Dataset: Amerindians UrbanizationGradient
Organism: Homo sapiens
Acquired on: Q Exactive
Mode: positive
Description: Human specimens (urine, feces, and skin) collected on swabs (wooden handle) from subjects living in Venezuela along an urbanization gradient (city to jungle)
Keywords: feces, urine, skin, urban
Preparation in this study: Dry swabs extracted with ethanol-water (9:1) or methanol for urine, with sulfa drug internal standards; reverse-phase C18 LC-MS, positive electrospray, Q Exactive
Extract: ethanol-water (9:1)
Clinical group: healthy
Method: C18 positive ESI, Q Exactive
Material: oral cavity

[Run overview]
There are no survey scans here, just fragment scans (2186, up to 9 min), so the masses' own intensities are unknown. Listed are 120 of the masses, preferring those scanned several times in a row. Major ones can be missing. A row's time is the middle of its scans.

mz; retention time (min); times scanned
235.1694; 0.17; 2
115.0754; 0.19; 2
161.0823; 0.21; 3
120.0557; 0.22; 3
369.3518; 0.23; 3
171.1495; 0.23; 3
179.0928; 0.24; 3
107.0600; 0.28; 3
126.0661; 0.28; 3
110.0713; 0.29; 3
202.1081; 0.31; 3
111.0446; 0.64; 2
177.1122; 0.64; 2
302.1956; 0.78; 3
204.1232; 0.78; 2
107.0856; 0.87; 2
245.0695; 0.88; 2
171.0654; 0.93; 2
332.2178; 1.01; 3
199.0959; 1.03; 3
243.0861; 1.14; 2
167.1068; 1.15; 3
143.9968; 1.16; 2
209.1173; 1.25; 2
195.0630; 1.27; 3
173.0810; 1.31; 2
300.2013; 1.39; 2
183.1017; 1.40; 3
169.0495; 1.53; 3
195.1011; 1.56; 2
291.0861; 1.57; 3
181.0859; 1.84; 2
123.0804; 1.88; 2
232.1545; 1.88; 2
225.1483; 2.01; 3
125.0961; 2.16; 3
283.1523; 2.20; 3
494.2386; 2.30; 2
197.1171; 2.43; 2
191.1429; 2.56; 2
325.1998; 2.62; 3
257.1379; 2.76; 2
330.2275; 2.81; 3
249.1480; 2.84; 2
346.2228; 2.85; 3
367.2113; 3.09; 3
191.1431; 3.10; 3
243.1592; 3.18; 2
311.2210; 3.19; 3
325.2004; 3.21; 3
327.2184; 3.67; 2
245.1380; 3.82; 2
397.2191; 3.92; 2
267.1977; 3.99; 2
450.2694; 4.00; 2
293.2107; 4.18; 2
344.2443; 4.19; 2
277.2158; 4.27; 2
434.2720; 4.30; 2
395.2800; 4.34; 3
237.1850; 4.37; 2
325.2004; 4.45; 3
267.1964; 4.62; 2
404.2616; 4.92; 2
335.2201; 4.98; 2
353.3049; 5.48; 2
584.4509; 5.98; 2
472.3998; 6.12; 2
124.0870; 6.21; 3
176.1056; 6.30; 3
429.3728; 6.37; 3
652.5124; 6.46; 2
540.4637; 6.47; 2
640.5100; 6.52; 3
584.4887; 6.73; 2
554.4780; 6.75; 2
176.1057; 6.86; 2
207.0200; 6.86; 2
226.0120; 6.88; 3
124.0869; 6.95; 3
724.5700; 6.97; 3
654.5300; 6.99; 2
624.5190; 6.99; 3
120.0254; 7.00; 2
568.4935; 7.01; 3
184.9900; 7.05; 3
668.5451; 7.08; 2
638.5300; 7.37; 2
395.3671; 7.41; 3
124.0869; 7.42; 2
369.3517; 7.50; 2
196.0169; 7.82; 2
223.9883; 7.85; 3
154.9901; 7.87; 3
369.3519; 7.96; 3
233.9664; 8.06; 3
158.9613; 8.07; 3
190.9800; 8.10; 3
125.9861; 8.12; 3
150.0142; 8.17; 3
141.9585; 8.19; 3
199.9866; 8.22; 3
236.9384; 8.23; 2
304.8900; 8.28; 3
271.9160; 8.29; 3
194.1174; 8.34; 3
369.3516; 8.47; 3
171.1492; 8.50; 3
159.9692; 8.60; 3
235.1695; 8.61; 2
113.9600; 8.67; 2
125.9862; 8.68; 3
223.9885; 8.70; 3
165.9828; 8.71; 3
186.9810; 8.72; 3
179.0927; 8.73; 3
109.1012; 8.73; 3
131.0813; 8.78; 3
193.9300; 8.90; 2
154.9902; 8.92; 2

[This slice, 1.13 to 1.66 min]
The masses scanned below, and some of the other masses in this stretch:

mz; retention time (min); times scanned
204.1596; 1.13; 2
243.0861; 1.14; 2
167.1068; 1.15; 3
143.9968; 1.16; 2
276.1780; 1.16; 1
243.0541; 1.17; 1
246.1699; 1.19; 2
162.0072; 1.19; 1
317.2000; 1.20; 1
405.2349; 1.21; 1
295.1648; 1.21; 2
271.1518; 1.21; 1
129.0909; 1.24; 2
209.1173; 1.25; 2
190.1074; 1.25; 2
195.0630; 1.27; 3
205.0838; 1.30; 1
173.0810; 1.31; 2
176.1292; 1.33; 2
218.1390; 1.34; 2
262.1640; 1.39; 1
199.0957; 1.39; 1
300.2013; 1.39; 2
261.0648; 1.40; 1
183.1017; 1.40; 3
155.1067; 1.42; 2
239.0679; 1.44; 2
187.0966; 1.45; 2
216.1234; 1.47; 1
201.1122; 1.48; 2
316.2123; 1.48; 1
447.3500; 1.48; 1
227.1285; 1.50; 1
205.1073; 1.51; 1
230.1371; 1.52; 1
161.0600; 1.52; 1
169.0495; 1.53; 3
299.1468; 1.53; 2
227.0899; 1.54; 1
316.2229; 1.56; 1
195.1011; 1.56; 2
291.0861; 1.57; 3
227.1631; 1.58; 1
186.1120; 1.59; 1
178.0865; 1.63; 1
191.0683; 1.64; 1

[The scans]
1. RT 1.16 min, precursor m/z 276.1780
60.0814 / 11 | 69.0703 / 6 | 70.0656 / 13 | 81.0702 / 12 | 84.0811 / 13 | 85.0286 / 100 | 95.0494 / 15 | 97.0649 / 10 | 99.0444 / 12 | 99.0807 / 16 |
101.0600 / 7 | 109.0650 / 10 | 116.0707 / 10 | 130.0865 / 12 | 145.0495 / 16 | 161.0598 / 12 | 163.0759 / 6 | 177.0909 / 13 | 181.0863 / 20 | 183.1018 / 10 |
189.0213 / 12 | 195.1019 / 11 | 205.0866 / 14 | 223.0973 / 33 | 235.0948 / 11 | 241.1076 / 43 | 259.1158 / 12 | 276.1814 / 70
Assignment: Low-mass fragments fit 84.0811 C5H10N+, 81.0702 C6H9+, 70.0656 C4H8N+, 69.0703 C5H9+, 60.0814 C3H10N+.

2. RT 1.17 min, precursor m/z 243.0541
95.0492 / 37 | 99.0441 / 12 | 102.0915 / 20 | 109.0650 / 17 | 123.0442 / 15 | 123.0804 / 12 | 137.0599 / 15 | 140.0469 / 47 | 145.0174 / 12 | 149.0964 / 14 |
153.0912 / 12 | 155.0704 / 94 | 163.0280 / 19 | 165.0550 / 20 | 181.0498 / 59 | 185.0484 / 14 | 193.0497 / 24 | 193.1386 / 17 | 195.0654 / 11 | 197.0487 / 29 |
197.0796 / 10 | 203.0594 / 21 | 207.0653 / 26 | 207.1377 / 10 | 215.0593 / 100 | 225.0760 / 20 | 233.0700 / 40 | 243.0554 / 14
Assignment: Tentative formulas, best first: C10H12ClN2O3+ 0.18. Precursor loses CO to 215.0593, CH2O2 to 197.0487. Low-mass fragments fit 109.0650 C7H9O+.

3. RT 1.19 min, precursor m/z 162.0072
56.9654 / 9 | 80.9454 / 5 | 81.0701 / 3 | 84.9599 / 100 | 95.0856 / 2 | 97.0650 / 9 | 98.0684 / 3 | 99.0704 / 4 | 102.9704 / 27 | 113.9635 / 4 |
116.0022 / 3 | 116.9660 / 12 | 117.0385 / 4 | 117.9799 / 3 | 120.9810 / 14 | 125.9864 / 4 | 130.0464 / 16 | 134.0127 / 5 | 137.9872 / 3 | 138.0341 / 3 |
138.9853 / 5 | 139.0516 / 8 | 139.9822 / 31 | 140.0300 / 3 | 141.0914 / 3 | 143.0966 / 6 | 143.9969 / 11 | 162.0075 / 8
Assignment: Likely inorganic or metal-containing ion. (p = 0.80)

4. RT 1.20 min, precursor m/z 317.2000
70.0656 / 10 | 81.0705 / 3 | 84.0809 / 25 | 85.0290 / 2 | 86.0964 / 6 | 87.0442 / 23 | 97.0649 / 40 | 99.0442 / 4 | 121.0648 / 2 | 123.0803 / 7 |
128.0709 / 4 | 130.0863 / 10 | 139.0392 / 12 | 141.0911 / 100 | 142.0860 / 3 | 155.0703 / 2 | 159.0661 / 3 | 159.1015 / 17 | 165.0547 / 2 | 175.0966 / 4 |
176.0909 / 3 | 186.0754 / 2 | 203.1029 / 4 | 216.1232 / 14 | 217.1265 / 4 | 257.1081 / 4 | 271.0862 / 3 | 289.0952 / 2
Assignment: Low-mass fragments fit 87.0442 C4H7O2+, 86.0964 C5H12N+, 84.0809 C5H10N+, 70.0656 C4H8N+.

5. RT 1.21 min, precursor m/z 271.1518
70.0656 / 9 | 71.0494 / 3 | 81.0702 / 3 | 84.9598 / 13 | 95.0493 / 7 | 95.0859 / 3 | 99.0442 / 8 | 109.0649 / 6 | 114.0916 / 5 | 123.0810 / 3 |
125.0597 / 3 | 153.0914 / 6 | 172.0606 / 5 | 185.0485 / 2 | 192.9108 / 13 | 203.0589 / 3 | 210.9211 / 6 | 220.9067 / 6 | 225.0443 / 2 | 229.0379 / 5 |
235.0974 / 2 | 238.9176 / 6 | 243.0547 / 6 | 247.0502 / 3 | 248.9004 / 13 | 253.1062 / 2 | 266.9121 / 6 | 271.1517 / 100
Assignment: Low-mass fragments fit 114.0916 C6H12NO+, 95.0859 C7H11+, 81.0702 C6H9+, 71.0494 C4H7O+, 70.0656 C4H8N+.

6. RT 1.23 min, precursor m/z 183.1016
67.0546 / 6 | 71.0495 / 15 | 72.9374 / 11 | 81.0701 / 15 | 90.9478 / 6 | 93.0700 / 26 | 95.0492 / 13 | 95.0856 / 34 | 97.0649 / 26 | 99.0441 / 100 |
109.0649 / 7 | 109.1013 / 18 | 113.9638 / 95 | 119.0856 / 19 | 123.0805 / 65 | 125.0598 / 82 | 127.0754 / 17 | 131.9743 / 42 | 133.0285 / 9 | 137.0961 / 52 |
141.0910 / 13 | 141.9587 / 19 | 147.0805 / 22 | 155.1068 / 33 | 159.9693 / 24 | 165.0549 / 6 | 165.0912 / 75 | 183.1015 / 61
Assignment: C10H15O3+; most likely C10H14O3 as [M+H]+. No structure assigned. (p = 0.85).
Peak formulas, by exact mass: 67.0546 C5H7+ | 71.0495 C4H7O+ | 81.0701 C6H9+ | 93.0700 C7H9+ (C3H6O3 lost) | 95.0492 C6H7O+ (C4H8O2 lost) | 95.0856 C7H11+ (C3H4O3 lost) | 97.0649 C6H9O+ (C4H6O2 lost) | 99.0441 C5H7O2+ (C5H8O lost) | 109.0649 C7H9O+ (C3H6O2 lost) | 109.1013 C8H13+ (C2H2O3 lost) | 119.0856 C9H11+ (CH2O2 + H2O lost) | 125.0598 C7H9O2+ (C3H6O lost) | 127.0754 C7H11O2+ (C3H4O lost) | 137.0961 C9H13O+ (CH2O2 lost) | 141.0910 C8H13O2+ (C2H2O lost) | 147.0805 C10H11O+ (2 H2O lost) | 155.1068 C9H15O2+ (CO lost) | 165.0912 C10H13O2+ (H2O lost) | 183.1015 C10H15O3+ precursor

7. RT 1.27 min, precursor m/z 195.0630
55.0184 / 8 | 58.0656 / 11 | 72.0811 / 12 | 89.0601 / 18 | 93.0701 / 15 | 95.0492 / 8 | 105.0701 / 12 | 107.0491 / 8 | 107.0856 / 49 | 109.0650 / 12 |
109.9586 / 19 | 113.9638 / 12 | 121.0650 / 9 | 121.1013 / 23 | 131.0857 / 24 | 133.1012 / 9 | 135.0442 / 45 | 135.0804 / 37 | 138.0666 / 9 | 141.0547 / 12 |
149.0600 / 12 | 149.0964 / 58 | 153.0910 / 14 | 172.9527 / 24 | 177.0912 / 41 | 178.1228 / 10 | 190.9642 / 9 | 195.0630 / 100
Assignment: Tentative composition C8H12NaO4+. This scan alone may not settle the call.

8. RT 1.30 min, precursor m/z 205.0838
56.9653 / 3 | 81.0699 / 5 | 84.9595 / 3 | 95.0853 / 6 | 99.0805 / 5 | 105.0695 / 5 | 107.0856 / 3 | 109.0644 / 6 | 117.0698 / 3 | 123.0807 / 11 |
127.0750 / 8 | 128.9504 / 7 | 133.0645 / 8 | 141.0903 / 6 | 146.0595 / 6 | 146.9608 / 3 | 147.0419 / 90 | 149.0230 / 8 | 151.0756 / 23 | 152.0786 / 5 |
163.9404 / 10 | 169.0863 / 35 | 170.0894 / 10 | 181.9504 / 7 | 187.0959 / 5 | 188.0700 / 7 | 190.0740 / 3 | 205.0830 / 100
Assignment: C10H14NaO3+; most likely C10H14O3 as [M+Na]+. No structure assigned. (p = 0.75).
Peak formulas, by exact mass: 81.0699 C6H9+ | 95.0853 C7H11+ | 99.0805 C6H11O+ | 105.0695 C8H9+ | 109.0644 C7H9O+ (C3H5NaO2 lost) | 127.0750 C7H11O2+ (C3H3NaO lost) | 133.0645 C9H9O+ | 141.0903 C8H13O2+ (C2HNaO lost) | 147.0419 C7H8NaO2+ (C3H6O lost) | 151.0756 C9H11O2+ (CH3NaO lost) | 169.0863 C9H13O3+ (CHNa lost) | 205.0830 C10H14NaO3+ precursor

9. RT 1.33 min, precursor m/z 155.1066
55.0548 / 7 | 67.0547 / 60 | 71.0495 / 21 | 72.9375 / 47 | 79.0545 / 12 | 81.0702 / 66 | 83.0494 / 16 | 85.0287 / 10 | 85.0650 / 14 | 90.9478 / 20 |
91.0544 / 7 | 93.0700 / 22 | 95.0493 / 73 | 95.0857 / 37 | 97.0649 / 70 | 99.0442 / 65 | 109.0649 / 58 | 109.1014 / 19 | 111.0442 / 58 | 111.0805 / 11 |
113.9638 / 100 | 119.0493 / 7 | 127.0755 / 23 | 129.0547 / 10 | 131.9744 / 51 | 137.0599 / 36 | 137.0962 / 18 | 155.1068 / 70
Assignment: Composition C9H15O2+; not identified further. Possibly formed in the source. (p = 1.00).
Peak formulas, by exact mass: 55.0548 C4H7+ | 67.0547 C5H7+ (C4H8O2 lost) | 71.0495 C4H7O+ (C5H8O lost) | 79.0545 C6H7+ (C3H8O2 lost) | 81.0702 C6H9+ (C3H6O2 lost) | 83.0494 C5H7O+ (C4H8O lost) | 85.0287 C4H5O2+ (C5H10 lost) | 85.0650 C5H9O+ (C4H6O lost) | 91.0544 C7H7+ | 93.0700 C7H9+ (C2H6O2 lost) | 95.0493 C6H7O+ (C3H8O lost) | 95.0857 C7H11+ (C2H4O2 lost) | 97.0649 C6H9O+ (C3H6O lost) | 99.0442 C5H7O2+ (C4H8 lost) | 109.0649 C7H9O+ (C2H6O lost) | 109.1014 C8H13+ (CH2O2 lost) | 111.0442 C6H7O2+ (C3H8 lost) | 111.0805 C7H11O+ (C2H4O lost) | 127.0755 C7H11O2+ (C2H4 lost) | 137.0962 C9H13O+ (H2O lost) | 155.1068 C9H15O2+ precursor

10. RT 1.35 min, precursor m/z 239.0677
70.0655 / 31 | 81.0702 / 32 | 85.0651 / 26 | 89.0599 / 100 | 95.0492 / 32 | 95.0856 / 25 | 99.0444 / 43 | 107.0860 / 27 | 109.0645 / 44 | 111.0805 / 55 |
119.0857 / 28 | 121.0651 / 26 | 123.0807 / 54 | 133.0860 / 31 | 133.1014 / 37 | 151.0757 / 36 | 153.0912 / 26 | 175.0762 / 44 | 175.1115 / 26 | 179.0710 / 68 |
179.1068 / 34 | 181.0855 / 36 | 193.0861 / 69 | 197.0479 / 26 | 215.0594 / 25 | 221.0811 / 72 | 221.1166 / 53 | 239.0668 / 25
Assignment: Low-mass fragments fit 121.0651 C8H9O+, 119.0857 C9H11+, 99.0444 C5H7O2+, 95.0856 C7H11+, 89.0599 C4H9O2+, 85.0651 C5H9O+, 81.0702 C6H9+, 70.0655 C4H8N+.

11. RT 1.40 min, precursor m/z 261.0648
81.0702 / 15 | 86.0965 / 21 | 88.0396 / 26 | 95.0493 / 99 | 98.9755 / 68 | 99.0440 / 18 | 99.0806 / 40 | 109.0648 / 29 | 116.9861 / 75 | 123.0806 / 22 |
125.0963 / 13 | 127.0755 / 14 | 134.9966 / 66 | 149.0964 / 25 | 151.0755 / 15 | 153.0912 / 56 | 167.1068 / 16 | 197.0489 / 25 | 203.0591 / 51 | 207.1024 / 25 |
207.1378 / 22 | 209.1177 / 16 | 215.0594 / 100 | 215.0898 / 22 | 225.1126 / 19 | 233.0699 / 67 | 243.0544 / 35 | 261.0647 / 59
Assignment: Reads as calcium adduct ion (CaC9H17O6+). (p = 0.55)

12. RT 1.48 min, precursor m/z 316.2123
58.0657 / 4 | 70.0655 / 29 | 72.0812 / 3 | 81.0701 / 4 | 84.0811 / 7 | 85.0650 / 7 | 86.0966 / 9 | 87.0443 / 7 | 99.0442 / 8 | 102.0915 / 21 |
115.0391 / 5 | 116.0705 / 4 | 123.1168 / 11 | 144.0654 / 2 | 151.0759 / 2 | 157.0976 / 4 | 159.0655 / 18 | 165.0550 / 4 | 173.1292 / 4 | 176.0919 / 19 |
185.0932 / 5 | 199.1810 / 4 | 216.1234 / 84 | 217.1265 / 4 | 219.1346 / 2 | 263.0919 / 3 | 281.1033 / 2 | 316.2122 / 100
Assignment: [M+H]+ of C16H29NO5; best candidate, uncertain: COC(=O)CCC(=O)OCCN1C(C)(C)CC(O)CC1(C)C. (p = 0.53).
Peak formulas, by exact mass: 58.0657 C3H8N+ | 70.0655 C4H8N+ | 81.0701 C6H9+ | 84.0811 C5H10N+ | 85.0650 C5H9O+ | 86.0966 C5H12N+ | 87.0443 C4H7O2+ | 99.0442 C5H7O2+ | 102.0915 C5H12NO+ | 115.0391 C5H7O3+ | 116.0705 C5H10NO2+ | 123.1168 C9H15+ | 159.0655 C7H11O4+ | 165.0550 C9H9O3+ | 176.0919 C7H14NO4+ | 216.1234 C10H18NO4+ | 316.2122 C16H30NO5+ precursor
Chance of each structure for C16H29NO5 [M+H]+: 0.53 COC(=O)CCC(=O)OCCN1C(C)(C)CC(O)CC1(C)C | 0.04 C=C(CC(=O)OC)OOCCN1C(C)(C)CC(O)CC1(C)C | 0.43 other

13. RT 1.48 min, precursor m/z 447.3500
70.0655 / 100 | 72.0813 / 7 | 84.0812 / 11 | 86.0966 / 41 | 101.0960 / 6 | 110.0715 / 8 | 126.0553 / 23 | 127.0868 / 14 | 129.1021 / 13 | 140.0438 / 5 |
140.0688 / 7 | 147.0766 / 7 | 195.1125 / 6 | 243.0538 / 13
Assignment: Low-mass fragments fit 147.0766 C5H11N2O3+, 127.0868 C6H11N2O+, 126.0553 C6H8NO2+, 86.0966 C5H12N+, 84.0812 C5H10N+, 72.0813 C4H10N+, 70.0655 C4H8N+.

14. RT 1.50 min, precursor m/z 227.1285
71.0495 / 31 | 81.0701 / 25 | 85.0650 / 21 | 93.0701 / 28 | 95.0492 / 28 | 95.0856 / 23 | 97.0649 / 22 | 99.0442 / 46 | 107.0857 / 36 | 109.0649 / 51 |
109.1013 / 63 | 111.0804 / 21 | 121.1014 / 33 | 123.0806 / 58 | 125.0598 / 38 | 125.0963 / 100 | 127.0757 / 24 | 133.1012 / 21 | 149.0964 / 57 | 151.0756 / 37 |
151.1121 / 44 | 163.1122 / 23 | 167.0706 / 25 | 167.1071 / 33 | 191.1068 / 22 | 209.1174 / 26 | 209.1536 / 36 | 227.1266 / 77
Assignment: Tentative composition C12H19O4+. This scan alone may not settle the call. (p = 0.81).
Peak formulas, by exact mass: 71.0495 C4H7O+ | 81.0701 C6H9+ | 85.0650 C5H9O+ | 93.0701 C7H9+ | 95.0492 C6H7O+ | 95.0856 C7H11+ | 97.0649 C6H9O+ | 99.0442 C5H7O2+ | 107.0857 C8H11+ | 109.0649 C7H9O+ | 109.1013 C8H13+ | 111.0804 C7H11O+ | 125.0598 C7H9O2+ | 127.0757 C7H11O2+ | 149.0964 C10H13O+ (C2H6O3 lost) | 151.0756 C9H11O2+ (C3H8O2 lost) | 151.1121 C10H15O+ (C2H4O3 lost) | 163.1122 C11H15O+ (CH2O2 + H2O lost) | 167.0706 C9H11O3+ (C3H8O lost) | 167.1071 C10H15O2+ (C2H4O2 lost) | 191.1068 C12H15O2+ (2 H2O lost) | 209.1174 C12H17O3+ (H2O lost) | 227.1266 C12H19O4+ precursor

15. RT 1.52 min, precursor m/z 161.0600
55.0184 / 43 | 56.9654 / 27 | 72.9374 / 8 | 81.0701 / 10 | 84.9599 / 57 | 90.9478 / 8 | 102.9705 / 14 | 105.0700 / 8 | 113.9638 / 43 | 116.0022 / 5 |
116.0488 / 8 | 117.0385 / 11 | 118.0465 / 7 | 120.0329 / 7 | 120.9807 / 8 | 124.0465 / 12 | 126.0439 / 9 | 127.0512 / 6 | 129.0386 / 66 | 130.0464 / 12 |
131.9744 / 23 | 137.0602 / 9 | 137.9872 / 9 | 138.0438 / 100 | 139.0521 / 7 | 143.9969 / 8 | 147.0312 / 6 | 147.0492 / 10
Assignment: Tentative composition C10H9O2+. This ion alone may not settle the call. Some main peaks are unassigned, so the spectrum may be mixed.

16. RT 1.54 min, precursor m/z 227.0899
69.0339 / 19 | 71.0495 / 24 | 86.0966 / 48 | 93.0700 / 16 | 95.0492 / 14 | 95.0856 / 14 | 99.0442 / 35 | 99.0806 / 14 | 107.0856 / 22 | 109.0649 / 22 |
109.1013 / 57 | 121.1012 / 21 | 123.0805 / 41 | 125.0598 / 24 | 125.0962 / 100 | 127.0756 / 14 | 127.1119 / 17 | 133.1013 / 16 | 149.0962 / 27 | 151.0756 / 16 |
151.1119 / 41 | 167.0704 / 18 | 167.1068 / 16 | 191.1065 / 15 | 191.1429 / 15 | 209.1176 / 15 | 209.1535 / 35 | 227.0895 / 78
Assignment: Low-mass fragments fit 127.1119 C8H15O+, 127.0756 C7H11O2+, 109.1013 C8H13+, 107.0856 C8H11+, 99.0806 C6H11O+, 95.0856 C7H11+, 93.0700 C7H9+, 71.0495 C4H7O+, 69.0339 C4H5O+.

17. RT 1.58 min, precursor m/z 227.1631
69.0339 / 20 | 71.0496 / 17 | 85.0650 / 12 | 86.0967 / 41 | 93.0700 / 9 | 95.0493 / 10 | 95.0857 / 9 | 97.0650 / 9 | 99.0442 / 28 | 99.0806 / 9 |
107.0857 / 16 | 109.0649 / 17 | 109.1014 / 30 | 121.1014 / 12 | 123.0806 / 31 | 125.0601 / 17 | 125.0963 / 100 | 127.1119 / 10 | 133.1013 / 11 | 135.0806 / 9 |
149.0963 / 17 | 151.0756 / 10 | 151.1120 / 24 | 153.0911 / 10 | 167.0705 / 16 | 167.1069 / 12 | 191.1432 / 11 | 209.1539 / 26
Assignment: Precursor loses H2O to 209.1539, 2 H2O to 191.1432. Low-mass fragments fit 151.1120 C10H15O+, 127.1119 C8H15O+, 125.0601 C7H9O2+, 109.1014 C8H13+, 109.0649 C7H9O+, 107.0857 C8H11+, 99.0806 C6H11O+, 99.0442 C5H7O2+, 97.0650 C6H9O+, 95.0857 C7H11+, 95.0493 C6H7O+, 93.0700 C7H9+, 85.0650 C5H9O+, 71.0496 C4H7O+, 69.0339 C4H5O+.

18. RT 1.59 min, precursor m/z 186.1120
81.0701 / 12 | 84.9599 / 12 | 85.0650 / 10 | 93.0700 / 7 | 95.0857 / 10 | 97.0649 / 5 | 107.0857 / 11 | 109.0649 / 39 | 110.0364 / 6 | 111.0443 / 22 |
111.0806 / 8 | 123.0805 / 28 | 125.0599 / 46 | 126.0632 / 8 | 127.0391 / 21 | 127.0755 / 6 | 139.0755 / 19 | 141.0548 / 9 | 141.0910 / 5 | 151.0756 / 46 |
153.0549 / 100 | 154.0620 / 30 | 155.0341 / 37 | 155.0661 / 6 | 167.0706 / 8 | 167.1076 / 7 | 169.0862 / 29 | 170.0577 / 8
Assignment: C9H16NO3+; most likely C9H12O3 as [M+NH4]+. No structure assigned. (p = 0.75).
Peak formulas, by exact mass: 81.0701 C6H9+ | 85.0650 C5H9O+ | 93.0700 C7H9+ (C2H7NO3 lost) | 95.0857 C7H11+ (C2H5NO3 lost) | 97.0649 C6H9O+ (C3H7NO2 lost) | 107.0857 C8H11+ (CH5NO3 lost) | 109.0649 C7H9O+ (C2H7NO2 lost) | 111.0443 C6H7O2+ (C3H9NO lost) | 111.0806 C7H11O+ (C2H5NO2 lost) | 125.0599 C7H9O2+ (C2H7NO lost) | 127.0391 C6H7O3+ (C3H9N lost) | 127.0755 C7H11O2+ (C2H5NO lost) | 139.0755 C8H11O2+ (CH5NO lost) | 141.0548 C7H9O3+ (C2H7N lost) | 141.0910 C8H13O2+ (CH3NO lost) | 151.0756 C9H11O2+ (H2O + NH3 lost) | 154.0620 C8H10O3+• | 169.0862 C9H13O3+ (NH3 lost)
Chance of each structure for C9H12O3 [M+NH4]+: 0.06 1,2,3-trimethoxybenzene, COc1cccc(OC)c1OC | 0.04 1,2,4-Trimethoxybenzene, COc1ccc(OC)c(OC)c1 | 0.90 other

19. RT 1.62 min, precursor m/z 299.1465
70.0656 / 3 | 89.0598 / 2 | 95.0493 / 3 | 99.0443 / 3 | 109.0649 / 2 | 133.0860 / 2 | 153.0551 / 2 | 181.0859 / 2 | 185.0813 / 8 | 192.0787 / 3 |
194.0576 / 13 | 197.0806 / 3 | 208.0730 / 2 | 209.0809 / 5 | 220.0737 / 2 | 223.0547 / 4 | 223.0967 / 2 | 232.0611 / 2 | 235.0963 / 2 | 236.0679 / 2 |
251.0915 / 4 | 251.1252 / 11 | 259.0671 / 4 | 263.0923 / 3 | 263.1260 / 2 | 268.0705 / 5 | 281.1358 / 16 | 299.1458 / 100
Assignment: Precursor loses H2O to 281.1358, 2 H2O to 263.1260. Low-mass fragments fit 99.0443 C5H7O2+, 95.0493 C6H7O+, 89.0598 C4H9O2+, 70.0656 C4H8N+.

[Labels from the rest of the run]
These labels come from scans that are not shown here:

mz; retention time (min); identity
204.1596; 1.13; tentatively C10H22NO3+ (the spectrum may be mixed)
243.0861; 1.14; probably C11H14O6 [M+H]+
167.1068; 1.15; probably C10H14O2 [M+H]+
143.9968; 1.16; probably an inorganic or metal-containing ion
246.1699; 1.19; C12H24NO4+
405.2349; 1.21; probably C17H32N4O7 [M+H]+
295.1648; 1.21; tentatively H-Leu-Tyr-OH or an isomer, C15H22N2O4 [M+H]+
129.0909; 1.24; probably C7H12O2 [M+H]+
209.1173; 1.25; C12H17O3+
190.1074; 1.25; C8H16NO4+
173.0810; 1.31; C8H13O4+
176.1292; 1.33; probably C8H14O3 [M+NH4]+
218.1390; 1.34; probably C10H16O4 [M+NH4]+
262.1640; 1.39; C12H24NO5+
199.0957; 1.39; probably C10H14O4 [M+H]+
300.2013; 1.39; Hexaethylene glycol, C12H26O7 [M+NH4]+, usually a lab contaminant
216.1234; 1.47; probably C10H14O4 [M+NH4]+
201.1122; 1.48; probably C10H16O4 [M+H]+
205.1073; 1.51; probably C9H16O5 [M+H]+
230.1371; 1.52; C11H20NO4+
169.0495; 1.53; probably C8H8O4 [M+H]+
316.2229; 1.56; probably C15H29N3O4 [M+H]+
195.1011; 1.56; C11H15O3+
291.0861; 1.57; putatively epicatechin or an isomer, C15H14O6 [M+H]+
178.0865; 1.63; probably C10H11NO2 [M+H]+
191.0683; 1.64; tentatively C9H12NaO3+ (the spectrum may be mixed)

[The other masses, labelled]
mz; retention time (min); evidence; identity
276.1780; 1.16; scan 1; unknown
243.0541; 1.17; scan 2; unknown
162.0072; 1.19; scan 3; probably an inorganic or metal-containing ion
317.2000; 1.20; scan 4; unknown
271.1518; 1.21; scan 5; unknown
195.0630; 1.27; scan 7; tentatively C8H12NaO4+
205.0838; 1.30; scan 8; probably C10H14O3 [M+Na]+
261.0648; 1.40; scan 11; probably a calcium adduct ion
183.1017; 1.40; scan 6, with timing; probably [M+H-H2O]+ of the molecule that gives 201.1122 (C10H16O4)
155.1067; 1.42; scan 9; C9H15O2+
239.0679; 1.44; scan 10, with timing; probably [M+K]+ of the molecule that gives 201.1122 (C10H16O4)
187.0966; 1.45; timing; probably [M+H-H2O]+ of the molecule that gives 205.1073 (C9H16O5)
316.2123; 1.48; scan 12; tentatively COC(=O)CCC(=O)OCCN1C(C)(C)CC(O)CC1(C)C, C16H29NO5 [M+H]+, usually a lab contaminant
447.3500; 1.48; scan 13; unknown
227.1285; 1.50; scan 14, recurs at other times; tentatively C12H19O4+ (perhaps background, or a peak's tail)
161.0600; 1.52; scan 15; tentatively C10H9O2+ (the spectrum may be mixed)
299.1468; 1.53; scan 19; unknown
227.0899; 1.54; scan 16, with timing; probably [M+Na]+ of the molecule that gives 205.1073 (C9H16O5)
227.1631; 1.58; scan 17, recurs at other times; unknown (perhaps background, or a peak's tail)
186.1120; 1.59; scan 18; probably C9H12O3 [M+NH4]+

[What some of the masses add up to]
- At 1.48 min, 3 masses probably come from one molecule, C10H16O4: 201.1122 [M+H]+, 239.0679 [M+K]+ and 183.1017 [M+H-H2O]+.
- At 1.51 min, 3 masses probably come from one molecule, C9H16O5: 205.1073 [M+H]+, 227.0899 [M+Na]+ and 187.0966 [M+H-H2O]+.